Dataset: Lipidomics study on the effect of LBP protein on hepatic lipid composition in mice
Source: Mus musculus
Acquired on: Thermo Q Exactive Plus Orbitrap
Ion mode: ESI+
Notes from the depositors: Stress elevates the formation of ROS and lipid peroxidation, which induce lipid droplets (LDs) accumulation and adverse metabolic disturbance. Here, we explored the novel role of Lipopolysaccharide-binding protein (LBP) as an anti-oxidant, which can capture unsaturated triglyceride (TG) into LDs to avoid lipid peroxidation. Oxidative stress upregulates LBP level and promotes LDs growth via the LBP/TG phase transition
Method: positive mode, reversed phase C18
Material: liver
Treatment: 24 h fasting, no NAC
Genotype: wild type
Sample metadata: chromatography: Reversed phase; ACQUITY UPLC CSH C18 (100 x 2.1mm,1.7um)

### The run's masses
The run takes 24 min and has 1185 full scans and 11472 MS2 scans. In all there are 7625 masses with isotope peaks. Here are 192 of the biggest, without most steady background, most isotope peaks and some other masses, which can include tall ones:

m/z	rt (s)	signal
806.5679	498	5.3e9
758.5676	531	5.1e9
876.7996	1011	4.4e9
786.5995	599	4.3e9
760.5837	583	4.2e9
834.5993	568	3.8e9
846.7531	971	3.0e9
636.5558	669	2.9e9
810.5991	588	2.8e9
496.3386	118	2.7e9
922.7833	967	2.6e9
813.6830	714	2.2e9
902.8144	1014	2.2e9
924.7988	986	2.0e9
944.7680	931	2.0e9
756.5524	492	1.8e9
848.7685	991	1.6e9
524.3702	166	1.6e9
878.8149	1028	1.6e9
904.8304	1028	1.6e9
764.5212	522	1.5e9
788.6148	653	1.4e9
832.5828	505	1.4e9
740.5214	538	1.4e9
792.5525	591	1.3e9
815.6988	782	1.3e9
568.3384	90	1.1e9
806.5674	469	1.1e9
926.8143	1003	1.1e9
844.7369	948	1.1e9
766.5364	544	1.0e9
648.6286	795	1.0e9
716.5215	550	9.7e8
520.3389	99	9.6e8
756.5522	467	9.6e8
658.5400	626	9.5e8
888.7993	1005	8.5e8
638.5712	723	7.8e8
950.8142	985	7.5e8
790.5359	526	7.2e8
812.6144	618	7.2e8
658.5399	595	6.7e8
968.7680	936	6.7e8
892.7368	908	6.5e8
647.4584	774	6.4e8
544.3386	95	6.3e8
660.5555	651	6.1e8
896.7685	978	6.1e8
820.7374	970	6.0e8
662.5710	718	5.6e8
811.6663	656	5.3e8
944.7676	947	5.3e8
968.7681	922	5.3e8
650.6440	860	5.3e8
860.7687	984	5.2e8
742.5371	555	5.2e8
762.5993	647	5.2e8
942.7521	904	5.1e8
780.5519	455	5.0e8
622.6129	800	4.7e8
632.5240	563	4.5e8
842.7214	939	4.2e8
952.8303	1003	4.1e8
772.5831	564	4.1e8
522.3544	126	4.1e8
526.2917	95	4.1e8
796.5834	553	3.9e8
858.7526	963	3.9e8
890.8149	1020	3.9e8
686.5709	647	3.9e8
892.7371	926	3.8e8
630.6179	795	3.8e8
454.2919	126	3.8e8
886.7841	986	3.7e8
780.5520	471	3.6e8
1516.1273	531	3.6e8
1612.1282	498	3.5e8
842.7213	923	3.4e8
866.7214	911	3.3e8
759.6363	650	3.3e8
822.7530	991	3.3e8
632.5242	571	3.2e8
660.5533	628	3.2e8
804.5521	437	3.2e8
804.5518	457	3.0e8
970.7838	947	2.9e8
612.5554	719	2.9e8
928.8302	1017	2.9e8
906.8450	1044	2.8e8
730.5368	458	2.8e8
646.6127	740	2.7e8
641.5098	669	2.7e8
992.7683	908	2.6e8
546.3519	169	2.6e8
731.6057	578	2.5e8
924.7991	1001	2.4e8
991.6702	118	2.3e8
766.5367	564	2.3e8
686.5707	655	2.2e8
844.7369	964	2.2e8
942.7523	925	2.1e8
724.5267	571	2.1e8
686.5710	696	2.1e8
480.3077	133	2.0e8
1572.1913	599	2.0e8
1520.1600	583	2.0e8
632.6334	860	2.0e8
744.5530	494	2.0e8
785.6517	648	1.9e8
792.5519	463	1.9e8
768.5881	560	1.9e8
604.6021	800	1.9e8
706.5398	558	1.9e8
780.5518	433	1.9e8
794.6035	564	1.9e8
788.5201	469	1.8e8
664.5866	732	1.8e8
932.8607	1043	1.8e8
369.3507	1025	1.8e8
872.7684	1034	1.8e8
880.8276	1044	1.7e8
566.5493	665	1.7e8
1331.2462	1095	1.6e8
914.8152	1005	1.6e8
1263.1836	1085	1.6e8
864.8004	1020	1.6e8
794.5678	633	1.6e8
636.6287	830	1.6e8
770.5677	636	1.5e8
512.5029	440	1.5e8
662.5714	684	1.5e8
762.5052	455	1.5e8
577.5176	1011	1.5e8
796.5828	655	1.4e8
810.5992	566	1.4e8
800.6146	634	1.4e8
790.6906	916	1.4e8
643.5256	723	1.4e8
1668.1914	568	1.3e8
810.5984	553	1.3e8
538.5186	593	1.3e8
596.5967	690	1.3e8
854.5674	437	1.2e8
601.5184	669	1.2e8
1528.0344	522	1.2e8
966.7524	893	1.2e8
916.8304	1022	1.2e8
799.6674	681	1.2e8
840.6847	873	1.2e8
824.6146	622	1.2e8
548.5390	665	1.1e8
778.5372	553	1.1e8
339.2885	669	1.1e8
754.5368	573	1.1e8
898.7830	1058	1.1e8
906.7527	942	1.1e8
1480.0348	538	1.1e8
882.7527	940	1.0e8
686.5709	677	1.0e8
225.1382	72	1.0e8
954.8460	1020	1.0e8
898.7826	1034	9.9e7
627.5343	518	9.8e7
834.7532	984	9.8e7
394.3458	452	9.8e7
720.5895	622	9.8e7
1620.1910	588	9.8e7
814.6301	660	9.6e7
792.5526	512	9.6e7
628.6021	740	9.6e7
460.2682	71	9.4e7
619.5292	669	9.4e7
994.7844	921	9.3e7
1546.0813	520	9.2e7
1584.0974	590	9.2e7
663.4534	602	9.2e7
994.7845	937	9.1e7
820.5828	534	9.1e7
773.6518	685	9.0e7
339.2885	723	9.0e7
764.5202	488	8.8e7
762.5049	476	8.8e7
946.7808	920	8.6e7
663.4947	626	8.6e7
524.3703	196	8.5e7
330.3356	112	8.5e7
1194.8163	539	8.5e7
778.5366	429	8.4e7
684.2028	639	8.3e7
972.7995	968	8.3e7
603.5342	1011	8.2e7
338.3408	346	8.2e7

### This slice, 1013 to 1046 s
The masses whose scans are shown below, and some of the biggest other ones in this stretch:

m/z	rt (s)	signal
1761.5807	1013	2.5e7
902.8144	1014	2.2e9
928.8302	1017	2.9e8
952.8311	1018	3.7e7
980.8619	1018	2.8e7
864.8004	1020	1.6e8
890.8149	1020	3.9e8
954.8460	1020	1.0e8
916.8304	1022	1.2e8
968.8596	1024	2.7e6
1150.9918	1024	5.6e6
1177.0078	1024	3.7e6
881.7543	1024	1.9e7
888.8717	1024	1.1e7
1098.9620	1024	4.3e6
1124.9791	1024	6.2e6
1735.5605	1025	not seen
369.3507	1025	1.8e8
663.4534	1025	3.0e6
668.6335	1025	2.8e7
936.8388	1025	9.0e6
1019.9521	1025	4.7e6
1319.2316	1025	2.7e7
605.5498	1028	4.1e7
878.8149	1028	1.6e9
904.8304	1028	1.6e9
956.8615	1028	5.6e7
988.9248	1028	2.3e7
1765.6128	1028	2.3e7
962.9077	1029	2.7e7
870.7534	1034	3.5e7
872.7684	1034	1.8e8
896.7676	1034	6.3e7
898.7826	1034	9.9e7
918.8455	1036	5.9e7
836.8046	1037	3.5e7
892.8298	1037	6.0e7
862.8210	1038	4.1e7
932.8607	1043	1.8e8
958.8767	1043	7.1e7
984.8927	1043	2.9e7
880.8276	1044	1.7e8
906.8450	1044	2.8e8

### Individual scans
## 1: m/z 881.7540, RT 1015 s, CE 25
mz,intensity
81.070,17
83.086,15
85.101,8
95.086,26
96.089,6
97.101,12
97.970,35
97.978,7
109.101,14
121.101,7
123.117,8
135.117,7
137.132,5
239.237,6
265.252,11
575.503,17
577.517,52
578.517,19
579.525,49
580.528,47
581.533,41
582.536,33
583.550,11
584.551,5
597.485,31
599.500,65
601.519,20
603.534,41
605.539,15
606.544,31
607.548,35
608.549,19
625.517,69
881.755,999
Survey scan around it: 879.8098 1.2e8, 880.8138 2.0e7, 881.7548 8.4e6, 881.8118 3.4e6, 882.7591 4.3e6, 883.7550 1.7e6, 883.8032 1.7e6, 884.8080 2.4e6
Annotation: Best ion formula, uncertain: C55H102NaO6+.
Peak assignments: 881.755 = precursor; 625.517 = C39H70NaO4+; 608.549 = C40H73NaO2+•; 599.500 = C37H68NaO4+; 597.485 = C37H66NaO4+; 581.533 = C40H69O2+; 577.517 = C35H70NaO4+; 265.252 = C18H33O+; 239.237 = C16H31O+; 137.132 = C10H17+; 135.117 = C10H15+; 123.117 = C9H15+; 121.101 = C9H13+; 109.101 = C8H13+; 97.101 = C7H13+; 95.086 = C7H11+; 85.101 = C6H13+; 83.086 = C6H11+; 81.070 = C6H9+

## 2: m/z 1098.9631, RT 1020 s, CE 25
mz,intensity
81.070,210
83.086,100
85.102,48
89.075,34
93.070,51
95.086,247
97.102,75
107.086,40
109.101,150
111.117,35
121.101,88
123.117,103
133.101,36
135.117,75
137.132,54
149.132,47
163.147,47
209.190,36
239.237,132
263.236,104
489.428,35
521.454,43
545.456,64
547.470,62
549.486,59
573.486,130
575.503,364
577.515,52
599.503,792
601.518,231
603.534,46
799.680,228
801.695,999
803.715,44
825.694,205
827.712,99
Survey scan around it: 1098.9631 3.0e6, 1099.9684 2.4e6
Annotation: Small ions: 137.132 C10H17+, 135.117 C10H15+, 123.117 C9H15+, 121.101 C9H13+, 109.101 C8H13+, 97.102 C7H13+, 95.086 C7H11+, 93.070 C7H9+, 83.086 C6H11+, 81.070 C6H9+.

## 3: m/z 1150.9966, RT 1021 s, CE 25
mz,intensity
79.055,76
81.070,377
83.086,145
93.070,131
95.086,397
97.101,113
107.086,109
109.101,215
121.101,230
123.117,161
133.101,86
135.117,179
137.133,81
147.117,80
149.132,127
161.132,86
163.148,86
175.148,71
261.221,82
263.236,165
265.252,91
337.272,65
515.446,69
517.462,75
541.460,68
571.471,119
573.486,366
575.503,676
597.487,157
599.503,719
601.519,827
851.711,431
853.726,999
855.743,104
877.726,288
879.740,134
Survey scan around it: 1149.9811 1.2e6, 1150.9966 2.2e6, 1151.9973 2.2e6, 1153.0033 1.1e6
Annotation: Small ions: 163.148 C12H19+, 161.132 C12H17+, 149.132 C11H17+, 147.117 C11H15+, 137.133 C10H17+, 135.117 C10H15+, 133.101 C10H13+, 123.117 C9H15+, 121.101 C9H13+, 109.101 C8H13+, 107.086 C8H11+, 97.101 C7H13+, 95.086 C7H11+, 93.070 C7H9+, 83.086 C6H11+, 81.070 C6H9+, 79.055 C6H7+. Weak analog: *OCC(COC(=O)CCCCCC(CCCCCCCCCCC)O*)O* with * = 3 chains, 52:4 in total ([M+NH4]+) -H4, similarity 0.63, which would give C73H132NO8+.

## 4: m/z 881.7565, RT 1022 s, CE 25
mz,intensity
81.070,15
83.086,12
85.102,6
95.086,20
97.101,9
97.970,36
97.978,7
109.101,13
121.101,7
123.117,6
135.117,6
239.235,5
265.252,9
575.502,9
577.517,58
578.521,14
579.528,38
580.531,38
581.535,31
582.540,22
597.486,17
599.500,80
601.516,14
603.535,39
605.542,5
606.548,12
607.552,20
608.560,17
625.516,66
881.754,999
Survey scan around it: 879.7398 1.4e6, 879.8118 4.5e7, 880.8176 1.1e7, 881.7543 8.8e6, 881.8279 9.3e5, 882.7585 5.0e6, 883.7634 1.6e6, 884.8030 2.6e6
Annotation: Ion C55H102NaO6+, likely [M+Na]+ of C55H102O6; structure open.
Peak assignments: 881.754 = precursor; 625.516 = C39H70NaO4+; 601.516 = C37H70NaO4+; 599.500 = C37H68NaO4+; 597.486 = C37H66NaO4+; 582.540 = C40H70O2+•; 577.517 = C35H70NaO4+; 265.252 = C16H34NaO+; 135.117 = C10H15+; 123.117 = C9H15+; 121.101 = C9H13+; 109.101 = C8H13+; 97.101 = C7H13+; 95.086 = C7H11+; 85.102 = C6H13+; 83.086 = C6H11+; 81.070 = C6H9+

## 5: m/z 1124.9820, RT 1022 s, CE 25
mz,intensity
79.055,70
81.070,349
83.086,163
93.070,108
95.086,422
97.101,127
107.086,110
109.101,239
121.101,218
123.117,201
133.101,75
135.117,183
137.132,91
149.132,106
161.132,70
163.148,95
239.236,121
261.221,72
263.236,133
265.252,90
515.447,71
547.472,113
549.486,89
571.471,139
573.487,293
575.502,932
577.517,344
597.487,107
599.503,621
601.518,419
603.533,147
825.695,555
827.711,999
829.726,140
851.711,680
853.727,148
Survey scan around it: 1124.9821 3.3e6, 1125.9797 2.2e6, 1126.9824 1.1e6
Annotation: Small ions: 161.132 C12H17+, 149.132 C11H17+, 137.132 C10H17+, 135.117 C10H15+, 133.101 C10H13+, 123.117 C9H15+, 121.101 C9H13+, 109.101 C8H13+, 107.086 C8H11+, 97.101 C7H13+, 95.086 C7H11+, 93.070 C7H9+, 83.086 C6H11+, 81.070 C6H9+, 79.055 C6H7+.

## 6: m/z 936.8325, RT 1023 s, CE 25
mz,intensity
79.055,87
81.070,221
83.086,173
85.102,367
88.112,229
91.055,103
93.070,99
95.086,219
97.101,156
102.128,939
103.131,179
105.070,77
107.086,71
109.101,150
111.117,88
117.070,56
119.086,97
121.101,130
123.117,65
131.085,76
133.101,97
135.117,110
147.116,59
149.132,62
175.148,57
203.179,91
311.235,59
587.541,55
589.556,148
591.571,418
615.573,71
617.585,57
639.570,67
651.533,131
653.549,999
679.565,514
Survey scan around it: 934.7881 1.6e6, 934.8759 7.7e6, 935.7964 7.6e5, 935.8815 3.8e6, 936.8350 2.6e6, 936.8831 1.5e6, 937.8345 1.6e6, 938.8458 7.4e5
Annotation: The ion is C61H110NO5+. Likely class: Glycerolipids. This scan alone may not settle the call.
Peak assignments: 679.565 = C45H75O4+; 653.549 = C43H73O4+; 639.570 = C43H75O3+; 617.585 = C41H77O3+; 615.573 = C41H75O3+; 591.571 = C39H75O3+; 589.556 = C39H73O3+; 587.541 = C39H71O3+; 203.179 = C15H23+; 175.148 = C13H19+; 149.132 = C11H17+; 147.116 = C11H15+; 135.117 = C10H15+; 133.101 = C10H13+; 131.085 = C10H11+; 123.117 = C9H15+; 121.101 = C9H13+; 119.086 = C9H11+; 117.070 = C9H9+; 111.117 = C8H15+; 109.101 = C8H13+; 107.086 = C8H11+; 105.070 = C8H9+; 97.101 = C7H13+; 95.086 = C7H11+; 93.070 = C7H9+; 91.055 = C7H7+; 85.102 = C6H13+; 83.086 = C6H11+; 81.070 = C6H9+; 79.055 = C6H7+

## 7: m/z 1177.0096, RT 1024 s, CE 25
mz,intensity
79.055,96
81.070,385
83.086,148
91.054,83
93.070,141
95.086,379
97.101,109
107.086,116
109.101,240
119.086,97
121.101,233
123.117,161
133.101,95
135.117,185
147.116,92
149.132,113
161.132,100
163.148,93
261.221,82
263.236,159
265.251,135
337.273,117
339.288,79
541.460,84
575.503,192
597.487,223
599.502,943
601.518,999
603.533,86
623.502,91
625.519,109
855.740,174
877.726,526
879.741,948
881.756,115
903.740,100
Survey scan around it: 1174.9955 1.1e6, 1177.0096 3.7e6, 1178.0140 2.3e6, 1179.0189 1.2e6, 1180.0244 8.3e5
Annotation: Small ions: 161.132 C12H17+, 149.132 C11H17+, 147.116 C11H15+, 135.117 C10H15+, 133.101 C10H13+, 123.117 C9H15+, 121.101 C9H13+, 119.086 C9H11+, 109.101 C8H13+, 107.086 C8H11+, 97.101 C7H13+, 95.086 C7H11+, 93.070 C7H9+, 91.054 C7H7+, 83.086 C6H11+, 81.070 C6H9+, 79.055 C6H7+.

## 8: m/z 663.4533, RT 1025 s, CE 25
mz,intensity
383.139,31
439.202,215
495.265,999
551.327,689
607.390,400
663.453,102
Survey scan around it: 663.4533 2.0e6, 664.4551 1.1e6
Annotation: [M+H]+, C42H63O4P, CC(C)(C)c1ccc(OP(=O)(Oc2ccc(C(C)(C)C)cc2C(C)(C)C)Oc2ccc(C(C)(C)C)cc2C(C)(C)C)c(C(C)(C)C)c1, Tris(2,4-di-tert-butylphenyl)phosphate [level 2].
Peak assignments: 663.453 = precursor; 607.390 = C38H56O4P+ (C4H8 lost); 551.327 = C34H48O4P+ (C8H16 lost); 495.265 = C30H40O4P+ (C12H24 lost); 439.202 = C26H32O4P+

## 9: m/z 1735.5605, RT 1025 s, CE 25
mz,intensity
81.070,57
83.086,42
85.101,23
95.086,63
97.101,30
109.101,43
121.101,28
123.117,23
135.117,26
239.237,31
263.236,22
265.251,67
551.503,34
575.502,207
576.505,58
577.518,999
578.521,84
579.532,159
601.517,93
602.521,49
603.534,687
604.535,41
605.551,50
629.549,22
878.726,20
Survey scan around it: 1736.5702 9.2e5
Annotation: The ion is C110H208NO12+. Another ion of the same compound would help confirm this. Some main peaks are unassigned, so the spectrum may be mixed.

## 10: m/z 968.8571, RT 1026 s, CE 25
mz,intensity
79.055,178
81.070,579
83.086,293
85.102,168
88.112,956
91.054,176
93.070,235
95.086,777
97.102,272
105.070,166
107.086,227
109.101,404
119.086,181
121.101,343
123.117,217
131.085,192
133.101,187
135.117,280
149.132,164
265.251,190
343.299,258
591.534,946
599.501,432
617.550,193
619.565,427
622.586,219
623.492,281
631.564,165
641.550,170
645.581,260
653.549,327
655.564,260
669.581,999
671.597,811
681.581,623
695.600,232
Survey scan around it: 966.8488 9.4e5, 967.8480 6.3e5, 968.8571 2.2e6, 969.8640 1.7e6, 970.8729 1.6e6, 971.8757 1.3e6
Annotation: Best ion formula, uncertain: C62H114NO6+. This scan alone may not settle the call.
Peak assignments: 695.600 = C46H79O4+; 681.581 = C45H77O4+; 671.597 = C44H79O4+; 669.581 = C44H77O4+; 645.581 = C42H77O4+; 641.550 = C42H73O4+; 631.564 = C41H75O4+; 619.565 = C40H75O4+; 617.550 = C40H73O4+; 591.534 = C38H71O4+; 343.299 = C24H39O+; 149.132 = C11H17+; 135.117 = C10H15+; 133.101 = C10H13+; 131.085 = C10H11+; 123.117 = C9H15+; 121.101 = C9H13+; 119.086 = C9H11+; 109.101 = C8H13+; 107.086 = C8H11+; 105.070 = C8H9+; 97.102 = C7H13+; 95.086 = C7H11+; 93.070 = C7H9+; 91.054 = C7H7+; 85.102 = C6H13+; 83.086 = C6H11+; 81.070 = C6H9+; 79.055 = C6H7+

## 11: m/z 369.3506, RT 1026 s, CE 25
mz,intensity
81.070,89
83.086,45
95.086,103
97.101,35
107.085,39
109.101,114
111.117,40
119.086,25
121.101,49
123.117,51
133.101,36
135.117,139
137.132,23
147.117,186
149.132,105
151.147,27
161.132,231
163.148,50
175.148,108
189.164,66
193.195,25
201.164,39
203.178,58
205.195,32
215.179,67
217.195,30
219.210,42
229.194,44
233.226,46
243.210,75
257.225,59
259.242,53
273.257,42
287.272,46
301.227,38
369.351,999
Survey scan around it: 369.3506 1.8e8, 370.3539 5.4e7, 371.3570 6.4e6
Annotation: The ion is C27H45+.
Peak assignments: 369.351 = precursor; 259.242 = C19H31+ (C8H14 lost); 243.210 = C18H27+ (C9H18 lost); 233.226 = C17H29+ (C10H16 lost); 217.195 = C16H25+ (C11H20 lost); 205.195 = C15H25+ (C12H20 lost); 201.164 = C15H21+ (C12H24 lost); 193.195 = C14H25+ (C13H20 lost); 189.164 = C14H21+ (C13H24 lost); 175.148 = C13H19+ (C14H26 lost); 163.148 = C12H19+; 161.132 = C12H17+; 151.147 = C11H19+; 149.132 = C11H17+; 147.117 = C11H15+; 137.132 = C10H17+; 135.117 = C10H15+; 133.101 = C10H13+; 123.117 = C9H15+; 121.101 = C9H13+; 119.086 = C9H11+; 111.117 = C8H15+; 109.101 = C8H13+; 107.085 = C8H11+; 97.101 = C7H13+; 95.086 = C7H11+; 83.086 = C6H11+; 81.070 = C6H9+

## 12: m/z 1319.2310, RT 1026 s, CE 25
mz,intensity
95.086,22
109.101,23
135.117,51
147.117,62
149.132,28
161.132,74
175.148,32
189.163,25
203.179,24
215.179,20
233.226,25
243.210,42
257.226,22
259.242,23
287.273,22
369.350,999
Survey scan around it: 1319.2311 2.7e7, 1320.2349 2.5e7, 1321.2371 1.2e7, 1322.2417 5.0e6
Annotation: The ion is C90H160NO4+. Another ion of the same compound would help confirm this.

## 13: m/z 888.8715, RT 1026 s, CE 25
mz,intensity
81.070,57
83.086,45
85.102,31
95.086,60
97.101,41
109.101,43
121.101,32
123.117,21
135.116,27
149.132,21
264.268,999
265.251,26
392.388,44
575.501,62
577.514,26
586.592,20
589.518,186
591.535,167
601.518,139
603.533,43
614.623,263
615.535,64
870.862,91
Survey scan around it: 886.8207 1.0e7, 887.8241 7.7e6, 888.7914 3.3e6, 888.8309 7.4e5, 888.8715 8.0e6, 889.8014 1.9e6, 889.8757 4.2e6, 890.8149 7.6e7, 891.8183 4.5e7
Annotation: Ion C58H114NO4+, likely [M+H]+ of C58H113NO4; structure open.
Peak assignments: 870.862 = C58H112NO3+ (H2O lost); 614.623 = C42H80NO+; 591.535 = C38H71O4+; 392.388 = C26H50NO+; 264.268 = C18H34N+; 109.101 = C8H13+; 97.101 = C7H13+; 95.086 = C7H11+; 83.086 = C6H11+; 81.070 = C6H9+
Chance of each structure for C58H113NO4 [M+H]+: CCCCCCCCCCCCCC=CC(O)C(COC(=O)CCCCCCCCCCCCCCC)NC(=O)CCCCCCCCCCCCCCCCCCCCCCC (in silico): 20%; something else: 80%

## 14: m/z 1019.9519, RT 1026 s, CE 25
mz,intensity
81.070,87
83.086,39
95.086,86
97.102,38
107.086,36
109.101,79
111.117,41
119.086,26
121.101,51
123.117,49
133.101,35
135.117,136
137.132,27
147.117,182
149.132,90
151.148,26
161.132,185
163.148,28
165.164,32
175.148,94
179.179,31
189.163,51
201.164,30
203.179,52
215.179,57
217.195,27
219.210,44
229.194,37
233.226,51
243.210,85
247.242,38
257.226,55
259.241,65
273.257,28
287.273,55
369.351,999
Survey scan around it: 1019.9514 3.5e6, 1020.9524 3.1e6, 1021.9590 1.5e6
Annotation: Small ions: 161.132 C12H17+, 149.132 C11H17+, 147.117 C11H15+, 135.117 C10H15+, 121.101 C9H13+, 109.101 C8H13+, 95.086 C7H11+, 81.070 C6H9+.

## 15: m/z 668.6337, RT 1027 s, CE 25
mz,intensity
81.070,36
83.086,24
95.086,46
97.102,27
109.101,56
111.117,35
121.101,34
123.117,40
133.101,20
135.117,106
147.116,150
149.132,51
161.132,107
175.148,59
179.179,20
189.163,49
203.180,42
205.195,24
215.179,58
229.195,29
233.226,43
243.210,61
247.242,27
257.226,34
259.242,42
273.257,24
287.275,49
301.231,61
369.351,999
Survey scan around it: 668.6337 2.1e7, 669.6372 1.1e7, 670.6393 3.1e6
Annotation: Level 3: CE 18:1 | C45H78O2 | [M+NH4]+. Double-bond position and branching are not determined.
Peak assignments: 369.351 = C27H45+; 287.275 = C21H35+; 259.242 = C19H31+; 243.210 = C18H27+; 233.226 = C17H29+; 215.179 = C16H23+; 203.180 = C15H23+; 175.148 = C13H19+; 161.132 = C12H17+; 149.132 = C11H17+; 147.116 = C11H15+; 135.117 = C10H15+; 109.101 = C8H13+; 95.086 = C7H11+

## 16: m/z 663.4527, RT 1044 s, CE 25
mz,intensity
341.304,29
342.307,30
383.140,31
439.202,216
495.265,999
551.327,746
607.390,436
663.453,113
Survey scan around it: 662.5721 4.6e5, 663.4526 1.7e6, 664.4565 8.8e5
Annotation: The ion is C42H64O4P+.

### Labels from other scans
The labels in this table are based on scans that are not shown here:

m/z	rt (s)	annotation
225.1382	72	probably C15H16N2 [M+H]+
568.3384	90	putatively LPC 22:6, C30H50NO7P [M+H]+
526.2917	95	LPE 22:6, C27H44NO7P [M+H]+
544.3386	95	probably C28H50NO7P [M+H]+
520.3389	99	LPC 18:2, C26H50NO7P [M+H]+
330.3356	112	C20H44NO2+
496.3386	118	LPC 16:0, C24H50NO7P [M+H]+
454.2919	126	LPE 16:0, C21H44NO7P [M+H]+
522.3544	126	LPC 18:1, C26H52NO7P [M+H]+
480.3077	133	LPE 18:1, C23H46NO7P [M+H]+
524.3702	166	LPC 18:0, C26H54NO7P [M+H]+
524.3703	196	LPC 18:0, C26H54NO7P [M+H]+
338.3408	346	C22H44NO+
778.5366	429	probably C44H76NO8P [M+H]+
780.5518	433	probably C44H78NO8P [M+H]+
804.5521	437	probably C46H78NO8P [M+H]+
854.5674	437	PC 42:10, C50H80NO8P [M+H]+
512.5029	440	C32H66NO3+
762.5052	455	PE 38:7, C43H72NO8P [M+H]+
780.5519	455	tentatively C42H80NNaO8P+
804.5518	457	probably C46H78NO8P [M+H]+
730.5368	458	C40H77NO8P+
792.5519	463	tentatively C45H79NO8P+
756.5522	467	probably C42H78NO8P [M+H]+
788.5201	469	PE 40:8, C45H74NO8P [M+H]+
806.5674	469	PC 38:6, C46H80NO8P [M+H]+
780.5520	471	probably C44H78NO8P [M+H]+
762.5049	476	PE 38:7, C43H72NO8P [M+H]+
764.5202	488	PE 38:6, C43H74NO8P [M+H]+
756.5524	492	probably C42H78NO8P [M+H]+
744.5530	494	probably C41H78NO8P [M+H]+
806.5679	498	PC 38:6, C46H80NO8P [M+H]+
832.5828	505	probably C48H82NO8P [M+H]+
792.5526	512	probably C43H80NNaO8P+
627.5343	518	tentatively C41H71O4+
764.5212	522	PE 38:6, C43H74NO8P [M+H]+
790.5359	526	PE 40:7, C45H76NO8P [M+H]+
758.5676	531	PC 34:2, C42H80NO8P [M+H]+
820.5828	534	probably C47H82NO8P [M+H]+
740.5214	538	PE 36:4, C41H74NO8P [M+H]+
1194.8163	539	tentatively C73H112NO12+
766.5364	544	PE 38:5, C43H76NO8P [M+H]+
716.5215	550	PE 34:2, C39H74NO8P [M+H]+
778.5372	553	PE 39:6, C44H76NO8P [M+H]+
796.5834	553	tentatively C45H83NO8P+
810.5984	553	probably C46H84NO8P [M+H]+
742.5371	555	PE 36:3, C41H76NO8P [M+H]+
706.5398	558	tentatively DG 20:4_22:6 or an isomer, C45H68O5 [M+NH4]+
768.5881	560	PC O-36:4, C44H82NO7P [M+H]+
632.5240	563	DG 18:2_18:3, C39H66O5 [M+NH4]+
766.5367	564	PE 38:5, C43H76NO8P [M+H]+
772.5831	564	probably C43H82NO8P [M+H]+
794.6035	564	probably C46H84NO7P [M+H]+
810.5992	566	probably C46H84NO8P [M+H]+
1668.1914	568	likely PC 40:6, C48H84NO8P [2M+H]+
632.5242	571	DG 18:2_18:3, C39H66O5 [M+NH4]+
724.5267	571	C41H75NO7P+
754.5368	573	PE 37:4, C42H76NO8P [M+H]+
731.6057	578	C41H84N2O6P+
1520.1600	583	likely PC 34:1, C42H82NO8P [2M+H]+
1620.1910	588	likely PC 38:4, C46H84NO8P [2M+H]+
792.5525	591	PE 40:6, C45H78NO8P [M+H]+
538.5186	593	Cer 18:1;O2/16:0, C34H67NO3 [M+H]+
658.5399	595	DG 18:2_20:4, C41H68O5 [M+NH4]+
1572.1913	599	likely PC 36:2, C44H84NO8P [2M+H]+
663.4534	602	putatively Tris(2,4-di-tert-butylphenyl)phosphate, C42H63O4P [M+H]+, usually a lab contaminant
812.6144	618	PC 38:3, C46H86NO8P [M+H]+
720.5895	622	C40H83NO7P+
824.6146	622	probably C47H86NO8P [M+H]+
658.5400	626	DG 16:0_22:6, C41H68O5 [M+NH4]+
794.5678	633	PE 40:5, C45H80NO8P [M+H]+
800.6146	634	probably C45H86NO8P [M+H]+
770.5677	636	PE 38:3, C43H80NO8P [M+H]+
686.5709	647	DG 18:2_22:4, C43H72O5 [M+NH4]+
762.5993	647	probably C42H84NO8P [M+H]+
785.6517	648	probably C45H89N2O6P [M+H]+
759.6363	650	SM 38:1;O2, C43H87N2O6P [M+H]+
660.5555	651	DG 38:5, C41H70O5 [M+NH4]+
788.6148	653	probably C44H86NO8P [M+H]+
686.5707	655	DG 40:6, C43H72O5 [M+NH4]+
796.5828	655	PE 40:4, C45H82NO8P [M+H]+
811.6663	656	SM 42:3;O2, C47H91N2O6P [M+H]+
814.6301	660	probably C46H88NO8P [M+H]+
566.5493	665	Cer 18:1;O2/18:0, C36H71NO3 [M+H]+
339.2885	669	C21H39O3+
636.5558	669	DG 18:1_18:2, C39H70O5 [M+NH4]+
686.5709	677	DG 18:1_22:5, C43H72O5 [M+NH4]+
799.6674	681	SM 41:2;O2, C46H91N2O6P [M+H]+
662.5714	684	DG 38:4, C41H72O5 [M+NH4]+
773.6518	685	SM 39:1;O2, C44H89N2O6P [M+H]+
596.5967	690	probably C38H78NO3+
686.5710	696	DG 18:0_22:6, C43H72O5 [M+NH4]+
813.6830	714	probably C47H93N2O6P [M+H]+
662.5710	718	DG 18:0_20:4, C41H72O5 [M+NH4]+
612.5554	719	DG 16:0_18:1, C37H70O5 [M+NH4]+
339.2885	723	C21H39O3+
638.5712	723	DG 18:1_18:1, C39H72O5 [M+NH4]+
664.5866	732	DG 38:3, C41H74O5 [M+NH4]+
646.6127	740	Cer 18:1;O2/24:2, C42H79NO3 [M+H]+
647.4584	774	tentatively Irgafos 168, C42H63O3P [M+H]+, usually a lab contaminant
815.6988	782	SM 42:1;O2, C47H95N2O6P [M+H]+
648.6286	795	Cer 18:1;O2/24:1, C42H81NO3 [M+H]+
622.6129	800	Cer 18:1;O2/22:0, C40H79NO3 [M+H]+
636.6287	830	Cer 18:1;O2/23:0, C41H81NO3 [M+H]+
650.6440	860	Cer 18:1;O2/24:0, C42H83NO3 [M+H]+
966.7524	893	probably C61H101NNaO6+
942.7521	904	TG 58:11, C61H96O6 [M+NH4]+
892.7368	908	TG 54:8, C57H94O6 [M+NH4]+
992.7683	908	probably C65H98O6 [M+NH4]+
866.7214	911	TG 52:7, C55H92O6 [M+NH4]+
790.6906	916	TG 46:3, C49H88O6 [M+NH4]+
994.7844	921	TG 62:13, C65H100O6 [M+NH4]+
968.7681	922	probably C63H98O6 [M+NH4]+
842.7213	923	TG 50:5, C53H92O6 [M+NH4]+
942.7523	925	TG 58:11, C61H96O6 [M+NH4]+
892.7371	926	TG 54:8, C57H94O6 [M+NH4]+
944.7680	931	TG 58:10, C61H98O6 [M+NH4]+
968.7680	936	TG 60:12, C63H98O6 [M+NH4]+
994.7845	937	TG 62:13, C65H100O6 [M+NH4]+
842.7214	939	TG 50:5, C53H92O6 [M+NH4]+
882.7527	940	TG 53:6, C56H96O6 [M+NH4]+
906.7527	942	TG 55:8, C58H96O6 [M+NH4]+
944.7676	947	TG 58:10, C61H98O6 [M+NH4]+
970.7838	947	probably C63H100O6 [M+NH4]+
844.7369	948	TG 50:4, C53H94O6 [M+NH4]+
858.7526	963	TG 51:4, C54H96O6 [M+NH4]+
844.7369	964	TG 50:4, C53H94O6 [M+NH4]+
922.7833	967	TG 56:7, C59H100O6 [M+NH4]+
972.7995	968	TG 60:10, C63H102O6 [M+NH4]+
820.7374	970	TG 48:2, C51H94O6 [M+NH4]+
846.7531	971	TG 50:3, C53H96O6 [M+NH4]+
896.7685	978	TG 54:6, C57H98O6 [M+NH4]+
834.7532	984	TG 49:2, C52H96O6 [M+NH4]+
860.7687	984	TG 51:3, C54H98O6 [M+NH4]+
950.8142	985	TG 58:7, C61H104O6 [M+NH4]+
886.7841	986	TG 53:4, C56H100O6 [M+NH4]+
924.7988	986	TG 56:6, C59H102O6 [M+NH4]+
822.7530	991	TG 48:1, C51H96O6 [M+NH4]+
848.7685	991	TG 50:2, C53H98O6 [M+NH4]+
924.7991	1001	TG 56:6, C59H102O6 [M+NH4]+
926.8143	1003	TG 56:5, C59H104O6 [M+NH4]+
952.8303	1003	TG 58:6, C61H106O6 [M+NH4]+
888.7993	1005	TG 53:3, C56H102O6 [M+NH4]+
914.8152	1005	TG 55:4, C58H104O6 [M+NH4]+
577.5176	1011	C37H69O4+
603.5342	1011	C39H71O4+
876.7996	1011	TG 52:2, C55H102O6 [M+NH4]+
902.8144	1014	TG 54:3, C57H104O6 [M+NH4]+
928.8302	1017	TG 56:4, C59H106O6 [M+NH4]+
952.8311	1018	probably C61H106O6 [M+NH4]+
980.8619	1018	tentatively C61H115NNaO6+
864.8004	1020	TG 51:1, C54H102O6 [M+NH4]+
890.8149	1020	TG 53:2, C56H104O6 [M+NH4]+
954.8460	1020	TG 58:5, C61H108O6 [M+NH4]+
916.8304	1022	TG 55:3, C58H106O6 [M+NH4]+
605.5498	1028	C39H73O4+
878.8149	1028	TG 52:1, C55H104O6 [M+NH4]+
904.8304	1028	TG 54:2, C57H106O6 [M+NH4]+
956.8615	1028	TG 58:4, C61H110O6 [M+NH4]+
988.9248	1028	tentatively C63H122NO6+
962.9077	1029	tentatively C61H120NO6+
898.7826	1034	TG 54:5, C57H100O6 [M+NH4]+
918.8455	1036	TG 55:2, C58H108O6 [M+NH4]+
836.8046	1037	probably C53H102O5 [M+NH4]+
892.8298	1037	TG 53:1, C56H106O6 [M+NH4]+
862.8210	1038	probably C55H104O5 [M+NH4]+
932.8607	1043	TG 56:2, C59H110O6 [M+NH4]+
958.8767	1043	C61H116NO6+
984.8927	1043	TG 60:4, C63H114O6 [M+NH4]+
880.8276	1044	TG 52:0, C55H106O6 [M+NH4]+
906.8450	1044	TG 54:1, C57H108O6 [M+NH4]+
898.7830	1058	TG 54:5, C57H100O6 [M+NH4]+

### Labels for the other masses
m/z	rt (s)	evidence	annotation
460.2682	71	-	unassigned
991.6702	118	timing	probably [2M+H]+ of the molecule that gives 496.3386 (LPC 16:0)
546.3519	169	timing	probably [M+Na]+ of the molecule that gives 524.3702 (LPC 18:0)
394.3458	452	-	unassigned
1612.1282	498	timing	probably [2M+H]+ of the molecule that gives 806.5679 (PC 38:6)
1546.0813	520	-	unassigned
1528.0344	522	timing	probably [2M+H]+ of the molecule that gives 764.5212 (PE 38:6)
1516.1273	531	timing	probably [2M+H]+ of the molecule that gives 758.5676 (PC 34:2)
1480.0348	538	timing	probably [2M+H]+ of the molecule that gives 740.5214 (PE 36:4)
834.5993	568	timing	probably [M+H]+ of the molecule that gives 1668.1914 (likely PC 40:6)
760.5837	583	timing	probably [M+H]+ of the molecule that gives 1520.1600 (likely PC 34:1)
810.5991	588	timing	probably [M+H]+ of the molecule that gives 1620.1910 (likely PC 38:4)
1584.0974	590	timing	probably [2M+H]+ of the molecule that gives 792.5525 (PE 40:6)
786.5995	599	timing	probably [M+H]+ of the molecule that gives 1572.1913 (likely PC 36:2)
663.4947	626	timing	probably [M+Na]+ of the molecule that gives 658.5400 (DG 16:0_22:6)
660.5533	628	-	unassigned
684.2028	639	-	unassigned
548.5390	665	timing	probably [M+H-H2O]+ of the molecule that gives 566.5493 (Cer 18:1;O2/18:0)
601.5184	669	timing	probably [M+H-H2O]+ of the molecule that gives 636.5558 (DG 18:1_18:2)
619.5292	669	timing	probably [M+H]+ of the molecule that gives 636.5558 (DG 18:1_18:2)
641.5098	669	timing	probably [M+Na]+ of the molecule that gives 636.5558 (DG 18:1_18:2)
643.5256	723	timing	probably [M+Na]+ of the molecule that gives 638.5712 (DG 18:1_18:1)
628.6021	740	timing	probably [M+H-H2O]+ of the molecule that gives 646.6127 (Cer 18:1;O2/24:2)
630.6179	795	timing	probably [M+H-H2O]+ of the molecule that gives 648.6286 (Cer 18:1;O2/24:1)
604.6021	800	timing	probably [M+H-H2O]+ of the molecule that gives 622.6129 (Cer 18:1;O2/22:0)
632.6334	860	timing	probably [M+H-H2O]+ of the molecule that gives 650.6440 (Cer 18:1;O2/24:0)
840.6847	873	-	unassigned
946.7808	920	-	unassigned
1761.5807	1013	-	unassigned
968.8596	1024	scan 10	tentatively C62H114NO6+
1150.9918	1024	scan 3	unassigned
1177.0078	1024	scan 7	unassigned
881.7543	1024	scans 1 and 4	probably C55H102O6 [M+Na]+
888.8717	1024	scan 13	probably C58H113NO4 [M+H]+
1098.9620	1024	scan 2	unassigned
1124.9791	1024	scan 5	unassigned
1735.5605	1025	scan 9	probably C110H208NO12+ (the spectrum may be mixed) (not in the survey scan, so doubtful)
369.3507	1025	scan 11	C27H45+
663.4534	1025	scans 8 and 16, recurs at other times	putatively Tris(2,4-di-tert-butylphenyl)phosphate, C42H63O4P [M+H]+, usually a lab contaminant (perhaps background, or a peak's tail)
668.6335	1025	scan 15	CE 18:1, C45H78O2 [M+NH4]+
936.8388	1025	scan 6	probably C61H110NO5+
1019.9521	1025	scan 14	unassigned
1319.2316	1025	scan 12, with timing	probably [2M+NH4]+ of the molecule that gives 668.6335 (CE 18:1)
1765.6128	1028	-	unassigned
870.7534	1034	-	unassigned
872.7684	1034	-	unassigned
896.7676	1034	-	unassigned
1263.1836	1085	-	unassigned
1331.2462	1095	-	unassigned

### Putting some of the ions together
- At 118 s, 2 masses probably come from one molecule, LPC 16:0 (C24H50NO7P): 496.3386 [M+H]+ and 991.6702 [2M+H]+.
- At 166 s, 2 masses probably come from one molecule, LPC 18:0 (C26H54NO7P): 524.3702 [M+H]+ and 546.3519 [M+Na]+.
- At 498 s, 2 masses probably come from one molecule, PC 38:6 (C46H80NO8P): 806.5679 [M+H]+ and 1612.1282 [2M+H]+.
- At 522 s, 2 masses probably come from one molecule, PE 38:6 (C43H74NO8P): 764.5212 [M+H]+ and 1528.0344 [2M+H]+.
- At 531 s, 2 masses probably come from one molecule, PC 34:2 (C42H80NO8P): 758.5676 [M+H]+ and 1516.1273 [2M+H]+.
- At 538 s, 2 masses probably come from one molecule, PE 36:4 (C41H74NO8P): 740.5214 [M+H]+ and 1480.0348 [2M+H]+.
- At 568 s, 2 masses probably come from one molecule, likely PC 40:6 (C48H84NO8P): 1668.1914 [2M+H]+ and 834.5993 [M+H]+.
- At 583 s, 2 masses probably come from one molecule, likely PC 34:1 (C42H82NO8P): 1520.1600 [2M+H]+ and 760.5837 [M+H]+.
- At 588 s, 2 masses probably come from one molecule, likely PC 38:4 (C46H84NO8P): 1620.1910 [2M+H]+ and 810.5991 [M+H]+.
- At 591 s, 2 masses probably come from one molecule, PE 40:6 (C45H78NO8P): 792.5525 [M+H]+ and 1584.0974 [2M+H]+.
- At 599 s, 2 masses probably come from one molecule, likely PC 36:2 (C44H84NO8P): 1572.1913 [2M+H]+ and 786.5995 [M+H]+.
- At 626 s, 2 masses probably come from one molecule, DG 16:0_22:6 (C41H68O5): 658.5400 [M+NH4]+ and 663.4947 [M+Na]+.
- At 665 s, 2 masses probably come from one molecule, Cer 18:1;O2/18:0 (C36H71NO3): 566.5493 [M+H]+ and 548.5390 [M+H-H2O]+.
- At 669 s, 4 masses probably come from one molecule, DG 18:1_18:2 (C39H70O5): 636.5558 [M+NH4]+, 619.5292 [M+H]+, 641.5098 [M+Na]+ and 601.5184 [M+H-H2O]+.
- At 723 s, 2 masses probably come from one molecule, DG 18:1_18:1 (C39H72O5): 638.5712 [M+NH4]+ and 643.5256 [M+Na]+.
- At 740 s, 2 masses probably come from one molecule, Cer 18:1;O2/24:2 (C42H79NO3): 646.6127 [M+H]+ and 628.6021 [M+H-H2O]+.
- At 795 s, 2 masses probably come from one molecule, Cer 18:1;O2/24:1 (C42H81NO3): 648.6286 [M+H]+ and 630.6179 [M+H-H2O]+.
- At 800 s, 2 masses probably come from one molecule, Cer 18:1;O2/22:0 (C40H79NO3): 622.6129 [M+H]+ and 604.6021 [M+H-H2O]+.
- At 860 s, 2 masses probably come from one molecule, Cer 18:1;O2/24:0 (C42H83NO3): 650.6440 [M+H]+ and 632.6334 [M+H-H2O]+.
- At 1025 s, 2 masses probably come from one molecule, CE 18:1 (C45H78O2): 668.6335 [M+NH4]+ and 1319.2316 [2M+NH4]+.